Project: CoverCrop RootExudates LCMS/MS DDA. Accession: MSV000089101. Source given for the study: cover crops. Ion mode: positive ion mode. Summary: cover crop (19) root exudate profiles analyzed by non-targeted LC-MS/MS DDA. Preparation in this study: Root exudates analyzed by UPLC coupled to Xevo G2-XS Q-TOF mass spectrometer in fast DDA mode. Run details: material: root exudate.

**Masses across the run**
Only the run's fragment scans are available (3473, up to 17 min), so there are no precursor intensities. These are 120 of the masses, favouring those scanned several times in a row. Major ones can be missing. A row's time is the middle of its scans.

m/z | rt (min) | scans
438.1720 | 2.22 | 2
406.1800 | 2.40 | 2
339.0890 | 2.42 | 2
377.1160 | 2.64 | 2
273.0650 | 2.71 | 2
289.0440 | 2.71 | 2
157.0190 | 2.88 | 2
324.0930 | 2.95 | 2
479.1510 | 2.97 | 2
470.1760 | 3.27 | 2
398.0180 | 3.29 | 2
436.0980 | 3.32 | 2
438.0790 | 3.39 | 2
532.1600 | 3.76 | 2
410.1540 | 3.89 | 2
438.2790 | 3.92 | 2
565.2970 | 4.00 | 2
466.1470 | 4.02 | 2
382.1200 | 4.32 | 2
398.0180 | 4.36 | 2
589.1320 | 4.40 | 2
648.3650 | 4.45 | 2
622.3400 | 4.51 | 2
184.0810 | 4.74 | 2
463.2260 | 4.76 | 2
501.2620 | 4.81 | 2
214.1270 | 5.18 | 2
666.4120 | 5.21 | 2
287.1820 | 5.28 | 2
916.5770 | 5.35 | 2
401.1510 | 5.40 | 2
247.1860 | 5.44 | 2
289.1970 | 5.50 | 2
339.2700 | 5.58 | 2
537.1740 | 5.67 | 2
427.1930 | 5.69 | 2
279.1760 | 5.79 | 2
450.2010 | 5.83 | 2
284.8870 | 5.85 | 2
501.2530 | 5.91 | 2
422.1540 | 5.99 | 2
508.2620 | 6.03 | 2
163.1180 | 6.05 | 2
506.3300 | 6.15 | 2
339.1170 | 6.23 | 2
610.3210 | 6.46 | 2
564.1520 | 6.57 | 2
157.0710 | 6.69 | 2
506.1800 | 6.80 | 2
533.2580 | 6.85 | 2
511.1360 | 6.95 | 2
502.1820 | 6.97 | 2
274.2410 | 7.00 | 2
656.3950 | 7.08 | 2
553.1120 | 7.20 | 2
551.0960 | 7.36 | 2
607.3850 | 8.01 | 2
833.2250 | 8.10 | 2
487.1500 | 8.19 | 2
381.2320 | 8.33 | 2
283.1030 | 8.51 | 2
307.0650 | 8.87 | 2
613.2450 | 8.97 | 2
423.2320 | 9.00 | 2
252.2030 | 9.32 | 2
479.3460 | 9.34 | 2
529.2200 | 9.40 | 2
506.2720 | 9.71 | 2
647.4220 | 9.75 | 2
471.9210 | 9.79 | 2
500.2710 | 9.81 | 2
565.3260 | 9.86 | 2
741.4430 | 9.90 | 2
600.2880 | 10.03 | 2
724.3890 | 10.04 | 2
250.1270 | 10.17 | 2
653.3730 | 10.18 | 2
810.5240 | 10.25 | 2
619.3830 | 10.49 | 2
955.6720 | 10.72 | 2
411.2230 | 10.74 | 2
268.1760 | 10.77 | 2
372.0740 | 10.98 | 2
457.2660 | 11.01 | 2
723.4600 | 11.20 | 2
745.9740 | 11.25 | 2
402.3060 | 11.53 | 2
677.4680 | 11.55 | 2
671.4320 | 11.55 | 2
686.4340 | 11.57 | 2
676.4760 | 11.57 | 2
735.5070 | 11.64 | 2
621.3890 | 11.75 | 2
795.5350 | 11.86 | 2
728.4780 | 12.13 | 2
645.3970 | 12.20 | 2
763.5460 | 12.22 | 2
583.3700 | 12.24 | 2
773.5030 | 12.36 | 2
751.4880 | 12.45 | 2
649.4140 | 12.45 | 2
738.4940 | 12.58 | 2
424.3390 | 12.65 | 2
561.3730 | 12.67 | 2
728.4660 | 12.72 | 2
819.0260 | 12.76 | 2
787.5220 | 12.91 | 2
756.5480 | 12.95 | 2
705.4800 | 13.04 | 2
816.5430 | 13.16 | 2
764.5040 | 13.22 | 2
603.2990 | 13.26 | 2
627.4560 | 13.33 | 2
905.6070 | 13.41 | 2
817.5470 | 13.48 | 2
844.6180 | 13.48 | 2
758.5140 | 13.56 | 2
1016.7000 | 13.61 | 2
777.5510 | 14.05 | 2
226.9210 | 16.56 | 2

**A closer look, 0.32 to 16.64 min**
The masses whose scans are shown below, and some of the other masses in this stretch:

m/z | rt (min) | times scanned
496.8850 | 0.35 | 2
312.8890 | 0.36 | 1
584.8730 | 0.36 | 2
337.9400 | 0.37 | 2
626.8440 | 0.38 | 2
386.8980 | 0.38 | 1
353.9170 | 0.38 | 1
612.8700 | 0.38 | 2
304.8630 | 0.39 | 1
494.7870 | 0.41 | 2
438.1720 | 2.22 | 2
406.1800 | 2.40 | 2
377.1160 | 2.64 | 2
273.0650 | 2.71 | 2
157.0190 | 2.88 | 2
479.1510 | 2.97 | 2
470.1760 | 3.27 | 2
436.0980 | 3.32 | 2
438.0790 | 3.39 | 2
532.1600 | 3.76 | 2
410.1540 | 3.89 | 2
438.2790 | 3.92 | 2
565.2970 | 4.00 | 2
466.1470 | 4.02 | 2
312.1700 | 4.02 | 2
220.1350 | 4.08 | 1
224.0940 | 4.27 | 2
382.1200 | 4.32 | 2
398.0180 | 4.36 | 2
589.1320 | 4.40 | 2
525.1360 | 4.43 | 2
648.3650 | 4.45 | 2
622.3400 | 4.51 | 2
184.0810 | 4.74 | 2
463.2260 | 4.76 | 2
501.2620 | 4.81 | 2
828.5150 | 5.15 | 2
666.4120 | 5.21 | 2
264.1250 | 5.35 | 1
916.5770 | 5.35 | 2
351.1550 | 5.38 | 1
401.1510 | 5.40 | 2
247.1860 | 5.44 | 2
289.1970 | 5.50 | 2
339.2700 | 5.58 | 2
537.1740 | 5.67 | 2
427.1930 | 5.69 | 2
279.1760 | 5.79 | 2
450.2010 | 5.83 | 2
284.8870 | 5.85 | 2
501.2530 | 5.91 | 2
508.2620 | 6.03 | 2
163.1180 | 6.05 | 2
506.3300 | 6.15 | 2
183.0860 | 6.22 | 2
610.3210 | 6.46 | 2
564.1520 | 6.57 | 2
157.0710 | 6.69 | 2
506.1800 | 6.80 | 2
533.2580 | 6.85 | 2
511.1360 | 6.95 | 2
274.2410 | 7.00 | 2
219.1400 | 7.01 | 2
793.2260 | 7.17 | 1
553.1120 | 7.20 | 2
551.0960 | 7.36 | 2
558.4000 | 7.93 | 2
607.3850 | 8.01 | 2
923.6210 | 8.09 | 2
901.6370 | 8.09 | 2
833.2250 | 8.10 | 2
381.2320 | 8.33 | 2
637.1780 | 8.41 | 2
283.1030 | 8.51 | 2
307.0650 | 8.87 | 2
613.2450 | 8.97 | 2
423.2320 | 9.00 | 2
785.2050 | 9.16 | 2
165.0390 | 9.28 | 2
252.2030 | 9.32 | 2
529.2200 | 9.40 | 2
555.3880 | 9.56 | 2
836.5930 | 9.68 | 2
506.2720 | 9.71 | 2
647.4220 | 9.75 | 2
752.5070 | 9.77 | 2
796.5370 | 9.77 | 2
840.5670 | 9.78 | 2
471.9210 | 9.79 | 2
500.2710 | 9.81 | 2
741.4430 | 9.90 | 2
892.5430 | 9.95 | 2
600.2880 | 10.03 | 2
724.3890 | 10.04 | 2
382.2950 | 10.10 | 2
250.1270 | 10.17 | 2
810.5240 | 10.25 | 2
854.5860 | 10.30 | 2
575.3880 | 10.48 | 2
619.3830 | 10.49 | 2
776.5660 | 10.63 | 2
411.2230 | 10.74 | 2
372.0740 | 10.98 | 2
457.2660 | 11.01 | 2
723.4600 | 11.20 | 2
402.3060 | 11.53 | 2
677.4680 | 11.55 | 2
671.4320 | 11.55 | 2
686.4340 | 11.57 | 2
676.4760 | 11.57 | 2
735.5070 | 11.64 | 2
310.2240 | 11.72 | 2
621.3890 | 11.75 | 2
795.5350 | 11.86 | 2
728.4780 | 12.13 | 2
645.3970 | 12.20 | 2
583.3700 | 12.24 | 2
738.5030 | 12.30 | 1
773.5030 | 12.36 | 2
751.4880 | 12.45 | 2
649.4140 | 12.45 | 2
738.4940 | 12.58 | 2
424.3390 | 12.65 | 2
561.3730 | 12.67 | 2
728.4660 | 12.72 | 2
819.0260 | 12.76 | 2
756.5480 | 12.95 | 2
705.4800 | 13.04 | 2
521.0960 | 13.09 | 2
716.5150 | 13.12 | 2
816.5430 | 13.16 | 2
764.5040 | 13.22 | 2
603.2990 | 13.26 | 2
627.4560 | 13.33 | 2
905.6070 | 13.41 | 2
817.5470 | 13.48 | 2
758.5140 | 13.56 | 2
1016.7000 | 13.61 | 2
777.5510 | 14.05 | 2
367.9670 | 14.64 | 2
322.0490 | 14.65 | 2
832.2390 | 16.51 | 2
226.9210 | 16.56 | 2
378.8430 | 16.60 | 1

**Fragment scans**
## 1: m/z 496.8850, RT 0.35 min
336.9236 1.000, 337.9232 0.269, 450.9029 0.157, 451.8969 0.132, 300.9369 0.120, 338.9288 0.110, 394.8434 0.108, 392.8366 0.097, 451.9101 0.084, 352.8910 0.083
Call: Reads as inorganic or metal-containing ion. (p = 0.65)

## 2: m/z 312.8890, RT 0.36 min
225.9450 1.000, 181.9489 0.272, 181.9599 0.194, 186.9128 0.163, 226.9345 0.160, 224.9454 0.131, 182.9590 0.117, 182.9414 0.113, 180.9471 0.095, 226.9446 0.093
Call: Reads as inorganic or metal-containing ion. (p = 0.65)

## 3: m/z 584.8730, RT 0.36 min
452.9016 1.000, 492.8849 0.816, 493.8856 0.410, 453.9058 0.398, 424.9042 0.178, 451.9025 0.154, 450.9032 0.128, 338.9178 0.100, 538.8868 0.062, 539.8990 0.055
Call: Reads as inorganic or metal-containing ion. (p = 0.80)

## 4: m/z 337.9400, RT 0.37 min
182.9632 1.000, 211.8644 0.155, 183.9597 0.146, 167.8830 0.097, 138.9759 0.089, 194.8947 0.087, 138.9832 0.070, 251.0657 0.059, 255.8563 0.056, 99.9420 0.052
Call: Reads as inorganic or metal-containing ion. (p = 0.65)

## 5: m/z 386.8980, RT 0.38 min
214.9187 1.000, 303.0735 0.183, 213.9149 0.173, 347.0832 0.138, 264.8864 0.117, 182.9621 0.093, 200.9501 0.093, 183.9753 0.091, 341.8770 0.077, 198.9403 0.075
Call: Reads as inorganic or metal-containing ion. (p = 0.65)

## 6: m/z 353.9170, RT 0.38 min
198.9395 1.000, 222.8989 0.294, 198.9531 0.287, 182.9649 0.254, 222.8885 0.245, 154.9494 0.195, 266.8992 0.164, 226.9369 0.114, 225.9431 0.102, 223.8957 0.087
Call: Reads as inorganic or metal-containing ion. (p = 0.65)

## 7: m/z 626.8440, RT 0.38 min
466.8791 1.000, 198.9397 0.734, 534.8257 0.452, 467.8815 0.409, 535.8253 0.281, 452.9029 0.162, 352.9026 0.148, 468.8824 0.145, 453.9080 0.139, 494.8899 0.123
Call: Reads as inorganic or metal-containing ion. (p = 0.80)

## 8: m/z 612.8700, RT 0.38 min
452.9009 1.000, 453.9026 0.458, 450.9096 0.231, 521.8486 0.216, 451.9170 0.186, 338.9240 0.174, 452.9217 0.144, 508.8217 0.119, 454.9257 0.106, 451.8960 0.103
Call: Reads as inorganic or metal-containing ion. (p = 0.65)

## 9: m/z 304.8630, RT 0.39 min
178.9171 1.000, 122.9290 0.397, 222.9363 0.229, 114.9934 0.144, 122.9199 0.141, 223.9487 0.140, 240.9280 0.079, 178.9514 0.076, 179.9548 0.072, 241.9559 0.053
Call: Reads as inorganic or metal-containing ion. (p = 0.65)

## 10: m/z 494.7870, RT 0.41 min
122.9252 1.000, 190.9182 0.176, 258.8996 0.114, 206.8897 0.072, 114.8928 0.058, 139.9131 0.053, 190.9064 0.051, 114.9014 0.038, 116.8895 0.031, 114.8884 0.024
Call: Reads as inorganic or metal-containing ion. (p = 0.80)

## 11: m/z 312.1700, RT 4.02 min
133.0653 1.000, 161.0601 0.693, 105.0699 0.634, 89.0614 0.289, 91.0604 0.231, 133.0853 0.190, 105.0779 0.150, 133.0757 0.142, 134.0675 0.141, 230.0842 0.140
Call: Ion formula probably C18H22N3O2+. (p = 0.57).
Annotated peaks:
- 105.0699 C8H9+
- 133.0653 C9H9O+
- 133.0757 C8H9N2+
- 161.0601 C10H9O2+

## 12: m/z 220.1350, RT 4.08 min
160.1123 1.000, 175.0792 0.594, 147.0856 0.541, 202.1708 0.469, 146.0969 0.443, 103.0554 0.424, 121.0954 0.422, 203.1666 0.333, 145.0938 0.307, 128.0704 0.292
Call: Ion formula probably C13H18NO2+.

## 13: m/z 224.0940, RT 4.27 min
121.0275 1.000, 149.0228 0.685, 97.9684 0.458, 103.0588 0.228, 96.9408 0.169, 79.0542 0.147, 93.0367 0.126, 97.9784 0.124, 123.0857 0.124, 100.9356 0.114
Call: Ion formula probably C11H14NO4+. (p = 0.52).
Annotated peaks:
- 79.0542 C6H7+
- 121.0275 C7H5O2+
- 149.0228 C8H5O3+ (loss of C3H9NO)

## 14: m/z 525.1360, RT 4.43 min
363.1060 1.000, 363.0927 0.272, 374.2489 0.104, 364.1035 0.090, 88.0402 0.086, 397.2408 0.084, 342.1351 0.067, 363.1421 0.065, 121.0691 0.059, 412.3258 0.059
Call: Ion formula probably C25H26NaO11+. (p = 0.56)

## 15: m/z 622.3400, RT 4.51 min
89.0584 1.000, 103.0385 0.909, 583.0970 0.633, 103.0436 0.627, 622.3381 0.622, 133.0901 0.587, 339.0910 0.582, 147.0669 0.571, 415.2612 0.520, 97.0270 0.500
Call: Ion formula probably C29H52NO13+. This scan alone may not settle the call. (p = 0.79).
Annotated peaks:
- 89.0584 C4H9O2+
- 97.0270 C5H5O2+
- 103.0385 C4H7O3+
- 339.0910 C12H19O11+
- 622.3381 C29H52NO13+ (precursor)

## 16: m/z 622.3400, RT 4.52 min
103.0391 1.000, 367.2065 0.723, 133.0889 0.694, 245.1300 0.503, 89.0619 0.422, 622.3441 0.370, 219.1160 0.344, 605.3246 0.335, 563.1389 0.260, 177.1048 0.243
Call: Ion formula probably C29H52NO13+. This scan alone may not settle the call.

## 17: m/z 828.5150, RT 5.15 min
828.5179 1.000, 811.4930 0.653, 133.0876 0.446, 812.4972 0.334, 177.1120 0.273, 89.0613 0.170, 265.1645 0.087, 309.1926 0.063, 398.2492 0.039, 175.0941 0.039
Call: Ion formula probably C36H78NO19+. (p = 0.84). Class: Organooxygen compounds.
Annotated peaks:
- 177.1120 C8H17O4+
- 265.1645 C12H25O6+
- 309.1926 C14H29O7+
- 398.2492 C28H32NO+
- 811.4930 C36H75O19+ (loss of NH3)
- 828.5179 C36H78NO19+ (precursor)

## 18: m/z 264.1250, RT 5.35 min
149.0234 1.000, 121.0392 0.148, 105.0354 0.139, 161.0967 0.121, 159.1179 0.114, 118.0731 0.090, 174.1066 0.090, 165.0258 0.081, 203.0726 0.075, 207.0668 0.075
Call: Ion formula probably C14H18NO4+. (p = 0.54).
Annotated peaks:
- 149.0234 C8H5O3+
- 159.1179 C12H15+
- 161.0967 C11H13O+
- 207.0668 C11H11O4+ (loss of C3H7N)

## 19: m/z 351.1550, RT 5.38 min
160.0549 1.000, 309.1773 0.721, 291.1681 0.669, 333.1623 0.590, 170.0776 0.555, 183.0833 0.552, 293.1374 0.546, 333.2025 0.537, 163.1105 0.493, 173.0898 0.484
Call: Ion formula probably C17H23N2O6+. The call may need more than this one scan.

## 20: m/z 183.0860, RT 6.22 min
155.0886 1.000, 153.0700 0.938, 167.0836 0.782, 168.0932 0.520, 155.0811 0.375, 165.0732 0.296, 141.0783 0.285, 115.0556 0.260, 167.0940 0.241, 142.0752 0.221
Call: Ion formula probably C6H15O6+. Much of the strong signal is not assigned to this ion.

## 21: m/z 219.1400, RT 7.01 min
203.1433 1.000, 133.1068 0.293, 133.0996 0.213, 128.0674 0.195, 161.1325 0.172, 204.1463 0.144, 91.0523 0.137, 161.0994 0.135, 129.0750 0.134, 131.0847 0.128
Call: Ion formula probably C14H19O2+.

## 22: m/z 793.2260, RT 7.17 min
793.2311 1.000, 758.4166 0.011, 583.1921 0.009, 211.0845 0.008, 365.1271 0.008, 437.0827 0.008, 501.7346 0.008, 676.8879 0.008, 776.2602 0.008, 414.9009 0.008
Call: Ion formula probably C38H42NaO17+. Another ion of the same compound would help confirm this.

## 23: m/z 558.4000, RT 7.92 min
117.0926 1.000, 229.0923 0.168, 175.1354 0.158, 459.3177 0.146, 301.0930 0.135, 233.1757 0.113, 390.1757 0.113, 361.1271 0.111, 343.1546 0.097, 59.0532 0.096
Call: Ion formula probably C30H56NO8+. (p = 0.57).
Annotated peaks:
- 117.0926 C6H13O2+
- 229.0923 C7H17O8+
- 233.1757 C12H25O4+
- 301.0930 C13H17O8+

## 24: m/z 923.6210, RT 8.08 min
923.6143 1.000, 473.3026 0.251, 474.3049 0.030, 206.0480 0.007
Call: Ion formula probably C44H92N4NaO10S2+. Another ion of the same compound would help confirm this. (p = 0.68)

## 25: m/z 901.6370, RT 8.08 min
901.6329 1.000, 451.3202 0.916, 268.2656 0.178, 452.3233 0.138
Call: Ion formula probably C44H93N4O10S2+. (p = 0.71).
Annotated peaks:
- 268.2656 C17H34NO+
- 901.6329 C44H93N4O10S2+ (precursor)

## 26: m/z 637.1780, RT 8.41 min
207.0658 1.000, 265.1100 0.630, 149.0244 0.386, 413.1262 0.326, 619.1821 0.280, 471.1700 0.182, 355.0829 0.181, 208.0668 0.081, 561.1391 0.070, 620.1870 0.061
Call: Ion formula probably C29H33O16+. (p = 0.55).
Annotated peaks:
- 149.0244 C8H5O3+
- 207.0658 C11H11O4+
- 355.0829 C19H15O7+

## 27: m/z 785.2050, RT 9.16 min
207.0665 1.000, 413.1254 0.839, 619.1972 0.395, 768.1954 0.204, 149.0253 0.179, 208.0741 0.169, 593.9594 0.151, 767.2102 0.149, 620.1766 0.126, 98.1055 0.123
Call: Ion formula probably C41H37O16+. Another ion of the same compound would help confirm this. (p = 0.66).
Annotated peaks:
- 207.0665 C11H11O4+

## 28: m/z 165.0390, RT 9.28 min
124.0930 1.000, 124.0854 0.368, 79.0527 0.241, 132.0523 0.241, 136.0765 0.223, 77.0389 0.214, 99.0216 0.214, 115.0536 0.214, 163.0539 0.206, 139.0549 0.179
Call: Ion formula probably C4H6N4NaO2+. Another ion of the same compound would help confirm this.

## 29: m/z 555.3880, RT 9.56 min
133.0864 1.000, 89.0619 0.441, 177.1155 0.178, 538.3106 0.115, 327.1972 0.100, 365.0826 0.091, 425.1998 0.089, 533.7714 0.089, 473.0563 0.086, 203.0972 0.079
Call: Ion formula probably C31H55O8+. (p = 0.54).
Ranked candidates for C31H56O9 [M+H-H2O]+:
- CCCCCCCCCc1ccc(OCCOCCOCCOCCOCCOCCOCCOCCO)cc1: 0.15
- not listed: 0.85

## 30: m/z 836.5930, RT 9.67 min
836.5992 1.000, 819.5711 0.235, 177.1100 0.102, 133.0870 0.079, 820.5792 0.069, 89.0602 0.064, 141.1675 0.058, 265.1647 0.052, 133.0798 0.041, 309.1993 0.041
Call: [M+NH4]+ of C40H82O16; a weak lead is CCCCCCCCCCOCCOCCOCCOCCOCCOCCOCCOCCOCCOCCOCCOCCOCCOCCOCCO or something close to it. (p = 0.69). Class: Organooxygen compounds.
Annotated peaks:
- 89.0602 C4H9O2+
- 133.0870 C6H13O3+
- 265.1647 C12H25O6+
- 819.5711 C40H83O16+ (loss of NH3)
- 836.5992 C40H86NO16+ (precursor)

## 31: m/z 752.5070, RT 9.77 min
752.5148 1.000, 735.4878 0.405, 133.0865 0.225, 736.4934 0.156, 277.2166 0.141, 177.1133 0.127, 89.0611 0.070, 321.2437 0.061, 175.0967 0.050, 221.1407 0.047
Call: [M+NH4]+ of C38H70O13; a weak lead is CC(C)(C)CC(C)(C)c1ccc(OCCOCCOCCOCCOCCOCCOCCOCCOCCOCCOCCOCCO)cc1 or something close to it. (p = 0.51).
Ranked candidates for C38H70O13 [M+NH4]+:
- CC(C)(C)CC(C)(C)c1ccc(OCCOCCOCCOCCOCCOCCOCCOCCOCCOCCOCCOCCO)cc1: 0.27
- CCCCCCCCc1ccc(OCCOCCOCCOCCOCCOCCOCCOCCOCCOCCOCCOCCO)cc1: 0.08
- not listed: 0.65
Annotated peaks:
- 89.0611 C4H9O2+
- 133.0865 C6H13O3+
- 175.0967 C8H15O4+
- 177.1133 C8H17O4+
- 277.2166 C18H29O2+
- 321.2437 C20H33O3+
- 735.4878 C38H71O13+ (loss of NH3)
- 752.5148 C38H74NO13+ (precursor)

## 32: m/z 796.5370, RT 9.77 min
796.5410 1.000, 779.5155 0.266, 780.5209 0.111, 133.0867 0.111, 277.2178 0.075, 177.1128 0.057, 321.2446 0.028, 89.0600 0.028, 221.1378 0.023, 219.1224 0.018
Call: Tentatively Triton X-100.13, CC(C)(C)CC(C)(C)c1ccc(OCCOCCOCCOCCOCCOCCOCCOCCOCCOCCOCCOCCOCCO)cc1 (C40H74O14, [M+NH4]+). (p = 0.63).
Ranked candidates for C40H74O14 [M+NH4]+:
- Triton X-100.13, CC(C)(C)CC(C)(C)c1ccc(OCCOCCOCCOCCOCCOCCOCCOCCOCCOCCOCCOCCOCCO)cc1: 0.63
- not listed: 0.37
Annotated peaks:
- 89.0600 C4H9O2+
- 133.0867 C6H13O3+
- 177.1128 C8H17O4+
- 219.1224 C10H19O5+
- 221.1378 C10H21O5+
- 277.2178 C18H29O2+
- 779.5155 C40H75O14+ (loss of NH3)
- 796.5410 C40H78NO14+ (precursor)

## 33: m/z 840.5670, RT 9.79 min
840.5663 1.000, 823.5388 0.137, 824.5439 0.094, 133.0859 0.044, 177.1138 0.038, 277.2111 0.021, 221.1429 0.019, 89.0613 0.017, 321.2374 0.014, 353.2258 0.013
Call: Ion formula probably C42H82NO15+. (p = 0.83).
Annotated peaks:
- 89.0613 C4H9O2+
- 133.0859 C6H13O3+
- 177.1138 C8H17O4+
- 353.2258 C27H29+
- 823.5388 C42H79O15+ (loss of NH3)
- 824.5439 C41H78NO15+ (loss of CH4)
- 840.5663 C42H82NO15+ (precursor)

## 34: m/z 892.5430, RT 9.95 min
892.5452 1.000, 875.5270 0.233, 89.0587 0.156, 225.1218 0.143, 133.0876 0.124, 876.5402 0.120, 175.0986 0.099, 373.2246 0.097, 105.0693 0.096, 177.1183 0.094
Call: Ion formula probably C48H78NO14+. Another ion of the same compound would help confirm this. (p = 0.64).
Annotated peaks:
- 105.0693 C8H9+
- 892.5452 C48H78NO14+ (precursor)

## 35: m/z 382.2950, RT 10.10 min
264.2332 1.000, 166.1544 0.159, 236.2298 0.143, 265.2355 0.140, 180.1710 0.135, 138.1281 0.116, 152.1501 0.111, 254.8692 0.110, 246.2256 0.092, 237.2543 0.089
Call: Ion formula probably C22H40NO4+. (p = 0.74).
Annotated peaks:
- 138.1281 C9H16N+
- 264.2332 C17H30NO+

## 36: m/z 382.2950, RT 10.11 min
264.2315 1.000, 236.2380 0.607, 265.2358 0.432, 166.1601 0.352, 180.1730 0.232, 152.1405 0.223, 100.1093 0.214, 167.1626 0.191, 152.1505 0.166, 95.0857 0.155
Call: Ion formula probably C22H40NO4+. (p = 0.70).
Annotated peaks:
- 95.0857 C7H11+
- 166.1601 C11H20N+
- 180.1730 C12H22N+
- 236.2380 C16H30N+
- 264.2315 C17H30NO+

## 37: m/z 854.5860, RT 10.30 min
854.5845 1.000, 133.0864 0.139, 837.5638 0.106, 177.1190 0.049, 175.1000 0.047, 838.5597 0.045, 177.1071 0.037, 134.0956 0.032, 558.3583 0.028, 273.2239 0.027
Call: Ion formula probably C43H84NO15+. The call may need more than this one scan. (p = 0.58).
Annotated peaks:
- 133.0864 C6H13O3+
- 273.2239 C19H29O+
- 837.5638 C43H81O15+ (loss of NH3)
- 838.5597 C42H80NO15+ (loss of CH4)
- 854.5845 C43H84NO15+ (precursor)

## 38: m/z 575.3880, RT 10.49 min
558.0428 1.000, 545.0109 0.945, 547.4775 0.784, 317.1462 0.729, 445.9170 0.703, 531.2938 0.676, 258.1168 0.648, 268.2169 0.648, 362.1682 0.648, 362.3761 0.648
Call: Ion formula probably C32H56NaO7+. Another ion of the same compound would help confirm this.

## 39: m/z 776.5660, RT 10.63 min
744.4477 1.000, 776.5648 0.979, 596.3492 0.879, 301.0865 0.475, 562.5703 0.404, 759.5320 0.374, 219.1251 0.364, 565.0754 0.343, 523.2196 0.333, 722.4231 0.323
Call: Ion formula probably C38H82NO14+. This scan alone may not settle the call. Much of the strong signal is not assigned to this ion.

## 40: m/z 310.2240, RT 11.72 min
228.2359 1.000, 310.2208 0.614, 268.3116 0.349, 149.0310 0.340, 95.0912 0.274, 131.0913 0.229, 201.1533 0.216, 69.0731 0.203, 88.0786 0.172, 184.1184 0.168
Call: Ion formula probably C14H32NO6+. The call may need more than this one scan.

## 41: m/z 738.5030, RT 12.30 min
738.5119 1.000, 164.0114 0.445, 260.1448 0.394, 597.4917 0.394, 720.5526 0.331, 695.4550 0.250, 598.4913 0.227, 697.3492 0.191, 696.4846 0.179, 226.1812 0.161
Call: Ion formula probably C39H74NNaO8P+. (p = 0.57).
Annotated peaks:
- 226.1812 C13H24NO2+
- 738.5119 C39H74NNaO8P+ (precursor)

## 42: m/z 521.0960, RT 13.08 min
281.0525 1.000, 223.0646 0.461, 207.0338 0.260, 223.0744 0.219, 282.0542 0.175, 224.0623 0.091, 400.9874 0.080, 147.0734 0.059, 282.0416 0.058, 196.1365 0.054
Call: Reads as siloxane background ion. (p = 0.95)

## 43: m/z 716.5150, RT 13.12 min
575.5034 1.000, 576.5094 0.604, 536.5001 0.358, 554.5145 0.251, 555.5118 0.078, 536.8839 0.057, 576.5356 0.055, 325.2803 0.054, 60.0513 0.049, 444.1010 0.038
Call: A weak lead: PE 34:2, C39H74NO8P, [M+H]+. (p = 0.57).
Annotated peaks:
- 554.5145 C34H68NO4+
- 555.5118 C38H67O2+
- 575.5034 C37H67O4+
- 576.5094 C33H71NO4P+
- 576.5356 C37H70NO3+

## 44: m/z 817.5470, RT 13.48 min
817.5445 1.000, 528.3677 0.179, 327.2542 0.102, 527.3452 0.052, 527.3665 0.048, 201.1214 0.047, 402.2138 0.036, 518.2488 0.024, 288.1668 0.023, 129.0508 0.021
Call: Ion formula probably C42H82KO12+. Another ion of the same compound would help confirm this.

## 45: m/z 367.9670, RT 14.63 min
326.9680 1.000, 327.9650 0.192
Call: Reads as inorganic or metal-containing ion. (p = 0.65)

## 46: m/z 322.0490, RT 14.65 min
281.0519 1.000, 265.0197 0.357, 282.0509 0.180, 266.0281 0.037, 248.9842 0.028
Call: Reads as siloxane background ion. (p = 0.95)

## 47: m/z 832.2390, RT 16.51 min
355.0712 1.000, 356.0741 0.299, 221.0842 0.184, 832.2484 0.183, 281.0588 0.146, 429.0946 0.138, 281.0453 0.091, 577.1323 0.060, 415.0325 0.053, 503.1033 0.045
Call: Reads as siloxane background ion. This scan alone may not settle the call. (p = 0.93)

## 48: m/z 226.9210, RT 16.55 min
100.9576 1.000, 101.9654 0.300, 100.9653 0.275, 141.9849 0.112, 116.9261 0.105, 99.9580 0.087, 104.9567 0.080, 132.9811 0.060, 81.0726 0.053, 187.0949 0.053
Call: Reads as inorganic or metal-containing ion. (p = 0.65)

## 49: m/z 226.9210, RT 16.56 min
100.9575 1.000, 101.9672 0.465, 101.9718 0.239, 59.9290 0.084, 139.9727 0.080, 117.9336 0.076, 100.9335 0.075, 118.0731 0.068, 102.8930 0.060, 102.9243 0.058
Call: Reads as inorganic or metal-containing ion. (p = 0.65)

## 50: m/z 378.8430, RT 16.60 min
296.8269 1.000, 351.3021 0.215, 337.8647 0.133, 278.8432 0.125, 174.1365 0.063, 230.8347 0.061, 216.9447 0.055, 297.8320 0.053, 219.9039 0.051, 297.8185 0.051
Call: Reads as inorganic or metal-containing ion. (p = 0.65)

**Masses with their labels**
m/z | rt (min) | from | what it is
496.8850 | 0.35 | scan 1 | probably an inorganic or metal-containing ion
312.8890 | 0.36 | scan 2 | probably an inorganic or metal-containing ion
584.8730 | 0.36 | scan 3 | probably an inorganic or metal-containing ion
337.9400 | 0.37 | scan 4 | probably an inorganic or metal-containing ion
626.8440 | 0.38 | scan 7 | probably an inorganic or metal-containing ion
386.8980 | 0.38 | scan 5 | probably an inorganic or metal-containing ion
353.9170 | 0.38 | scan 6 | probably an inorganic or metal-containing ion
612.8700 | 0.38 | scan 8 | probably an inorganic or metal-containing ion
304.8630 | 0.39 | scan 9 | probably an inorganic or metal-containing ion
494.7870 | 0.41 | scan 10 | probably an inorganic or metal-containing ion
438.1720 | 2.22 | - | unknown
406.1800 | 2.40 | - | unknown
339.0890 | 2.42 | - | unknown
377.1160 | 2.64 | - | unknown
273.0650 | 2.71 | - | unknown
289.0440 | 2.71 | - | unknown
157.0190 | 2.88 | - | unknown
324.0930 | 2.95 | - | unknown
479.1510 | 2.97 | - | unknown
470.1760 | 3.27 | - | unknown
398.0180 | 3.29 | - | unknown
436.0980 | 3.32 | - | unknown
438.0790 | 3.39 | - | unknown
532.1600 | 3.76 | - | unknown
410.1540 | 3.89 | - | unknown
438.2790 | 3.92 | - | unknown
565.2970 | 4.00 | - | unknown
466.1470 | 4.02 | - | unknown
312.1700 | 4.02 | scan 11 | tentatively C18H22N3O2+
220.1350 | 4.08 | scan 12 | tentatively C13H18NO2+
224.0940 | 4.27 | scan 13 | tentatively C11H14NO4+
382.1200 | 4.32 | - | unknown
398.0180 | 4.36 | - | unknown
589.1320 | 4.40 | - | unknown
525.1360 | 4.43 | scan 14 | tentatively C25H26NaO11+
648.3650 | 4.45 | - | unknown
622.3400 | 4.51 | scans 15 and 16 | tentatively C29H52NO13+
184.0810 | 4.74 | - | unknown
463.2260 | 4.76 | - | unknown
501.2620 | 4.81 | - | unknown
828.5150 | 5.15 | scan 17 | tentatively C36H78NO19+
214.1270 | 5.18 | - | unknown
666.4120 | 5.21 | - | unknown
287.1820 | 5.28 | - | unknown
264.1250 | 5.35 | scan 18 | tentatively C14H18NO4+
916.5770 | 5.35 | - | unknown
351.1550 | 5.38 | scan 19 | tentatively C17H23N2O6+
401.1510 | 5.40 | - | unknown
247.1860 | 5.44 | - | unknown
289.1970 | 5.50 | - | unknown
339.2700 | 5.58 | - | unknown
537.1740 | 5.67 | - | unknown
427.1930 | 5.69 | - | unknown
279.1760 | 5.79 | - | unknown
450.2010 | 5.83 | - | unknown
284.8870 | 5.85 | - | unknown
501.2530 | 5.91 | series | likely an ethoxylated polymer, one of a series 44.026 Da apart in neutral mass
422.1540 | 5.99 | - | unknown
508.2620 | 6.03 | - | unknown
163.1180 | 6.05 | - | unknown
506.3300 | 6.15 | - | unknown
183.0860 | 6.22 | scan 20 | tentatively C6H15O6+ (the spectrum may be mixed)
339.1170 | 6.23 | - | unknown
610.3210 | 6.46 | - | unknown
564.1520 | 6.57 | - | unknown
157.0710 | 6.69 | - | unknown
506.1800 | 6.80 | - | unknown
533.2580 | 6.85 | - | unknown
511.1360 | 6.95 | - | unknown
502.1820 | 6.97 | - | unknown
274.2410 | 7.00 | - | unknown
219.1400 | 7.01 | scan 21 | tentatively C14H19O2+
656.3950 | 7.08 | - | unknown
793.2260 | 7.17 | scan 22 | tentatively C38H42NaO17+
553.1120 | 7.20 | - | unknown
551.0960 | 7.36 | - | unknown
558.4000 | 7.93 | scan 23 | tentatively C30H56NO8+
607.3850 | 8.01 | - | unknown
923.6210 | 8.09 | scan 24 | tentatively C44H92N4NaO10S2+
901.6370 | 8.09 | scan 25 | tentatively C44H93N4O10S2+
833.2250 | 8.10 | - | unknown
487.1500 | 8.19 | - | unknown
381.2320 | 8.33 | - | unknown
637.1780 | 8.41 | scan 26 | tentatively C29H33O16+
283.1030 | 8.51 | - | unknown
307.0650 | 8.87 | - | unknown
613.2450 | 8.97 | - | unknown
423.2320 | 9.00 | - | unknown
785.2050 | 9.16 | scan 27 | tentatively C41H37O16+
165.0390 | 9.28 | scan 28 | tentatively C4H6N4NaO2+
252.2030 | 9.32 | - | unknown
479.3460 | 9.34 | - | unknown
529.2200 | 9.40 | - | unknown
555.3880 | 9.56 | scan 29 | tentatively C31H55O8+
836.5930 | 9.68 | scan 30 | tentatively CCCCCCCCCCOCCOCCOCCOCCOCCOCCOCCOCCOCCOCCOCCOCCOCCOCCOCCO or an isomer, C40H82O16 [M+NH4]+, usually a lab contaminant
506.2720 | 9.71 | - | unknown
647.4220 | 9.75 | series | likely an ethoxylated polymer, one of a series 44.026 Da apart in neutral mass
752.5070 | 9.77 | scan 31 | tentatively CC(C)(C)CC(C)(C)c1ccc(OCCOCCOCCOCCOCCOCCOCCOCCOCCOCCOCCOCCO)cc1 or an isomer, C38H70O13 [M+NH4]+, usually a lab contaminant
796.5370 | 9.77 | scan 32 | tentatively Triton X-100.13, C40H74O14 [M+NH4]+, usually a lab contaminant
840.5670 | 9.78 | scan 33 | tentatively C42H82NO15+, in a PEG-type series, so probably a contaminant
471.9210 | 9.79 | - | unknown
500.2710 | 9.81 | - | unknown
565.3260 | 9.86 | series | likely an ethoxylated polymer, one of a series 44.026 Da apart in neutral mass
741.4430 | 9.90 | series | likely an ethoxylated polymer, one of a series 44.026 Da apart in neutral mass
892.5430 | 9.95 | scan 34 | tentatively C48H78NO14+
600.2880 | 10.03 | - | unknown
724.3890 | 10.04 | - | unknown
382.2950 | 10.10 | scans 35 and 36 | tentatively C22H40NO4+
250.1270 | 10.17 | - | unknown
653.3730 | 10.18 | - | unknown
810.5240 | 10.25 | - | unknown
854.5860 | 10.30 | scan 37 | tentatively C43H84NO15+
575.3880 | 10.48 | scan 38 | tentatively C32H56NaO7+
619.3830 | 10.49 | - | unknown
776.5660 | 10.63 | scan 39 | tentatively C38H82NO14+ (the spectrum may be mixed)
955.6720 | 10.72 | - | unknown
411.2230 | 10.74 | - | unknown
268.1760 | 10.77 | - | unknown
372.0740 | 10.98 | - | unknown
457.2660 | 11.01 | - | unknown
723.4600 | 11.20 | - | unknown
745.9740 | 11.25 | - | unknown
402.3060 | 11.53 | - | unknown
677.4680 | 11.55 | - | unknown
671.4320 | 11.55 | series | likely an ethoxylated polymer, one of a series 44.026 Da apart in neutral mass
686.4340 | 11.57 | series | likely an ethoxylated polymer, one of a series 44.026 Da apart in neutral mass
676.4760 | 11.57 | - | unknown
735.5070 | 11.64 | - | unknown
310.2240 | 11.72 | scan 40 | tentatively C14H32NO6+
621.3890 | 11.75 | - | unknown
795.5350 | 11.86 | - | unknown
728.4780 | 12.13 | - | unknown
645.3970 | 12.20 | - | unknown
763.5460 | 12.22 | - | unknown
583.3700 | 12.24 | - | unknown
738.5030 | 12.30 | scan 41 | tentatively C39H74NNaO8P+
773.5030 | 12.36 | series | likely an ethoxylated polymer, one of a series 44.026 Da apart in neutral mass
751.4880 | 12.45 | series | likely an ethoxylated polymer, one of a series 44.026 Da apart in neutral mass
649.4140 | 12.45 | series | likely an ethoxylated polymer, one of a series 44.026 Da apart in neutral mass
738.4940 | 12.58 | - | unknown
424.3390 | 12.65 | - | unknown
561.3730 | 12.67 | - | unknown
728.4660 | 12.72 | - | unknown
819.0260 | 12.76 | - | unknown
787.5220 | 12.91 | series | likely an ethoxylated polymer, one of a series 44.026 Da apart in neutral mass
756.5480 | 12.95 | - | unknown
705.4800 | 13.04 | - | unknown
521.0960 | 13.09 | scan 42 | probably a siloxane background ion
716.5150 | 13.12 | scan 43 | tentatively PE 34:2, C39H74NO8P [M+H]+
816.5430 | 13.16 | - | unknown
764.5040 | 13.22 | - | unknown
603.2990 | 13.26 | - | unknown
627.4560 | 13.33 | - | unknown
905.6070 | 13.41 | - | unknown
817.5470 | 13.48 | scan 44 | tentatively C42H82KO12+
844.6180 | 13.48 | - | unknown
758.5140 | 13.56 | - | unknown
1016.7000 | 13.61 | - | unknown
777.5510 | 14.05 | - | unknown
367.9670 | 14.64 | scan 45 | probably an inorganic or metal-containing ion
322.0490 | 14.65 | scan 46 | probably a siloxane background ion
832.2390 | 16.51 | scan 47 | probably a siloxane background ion
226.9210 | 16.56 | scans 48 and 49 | probably an inorganic or metal-containing ion
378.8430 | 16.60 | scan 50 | probably an inorganic or metal-containing ion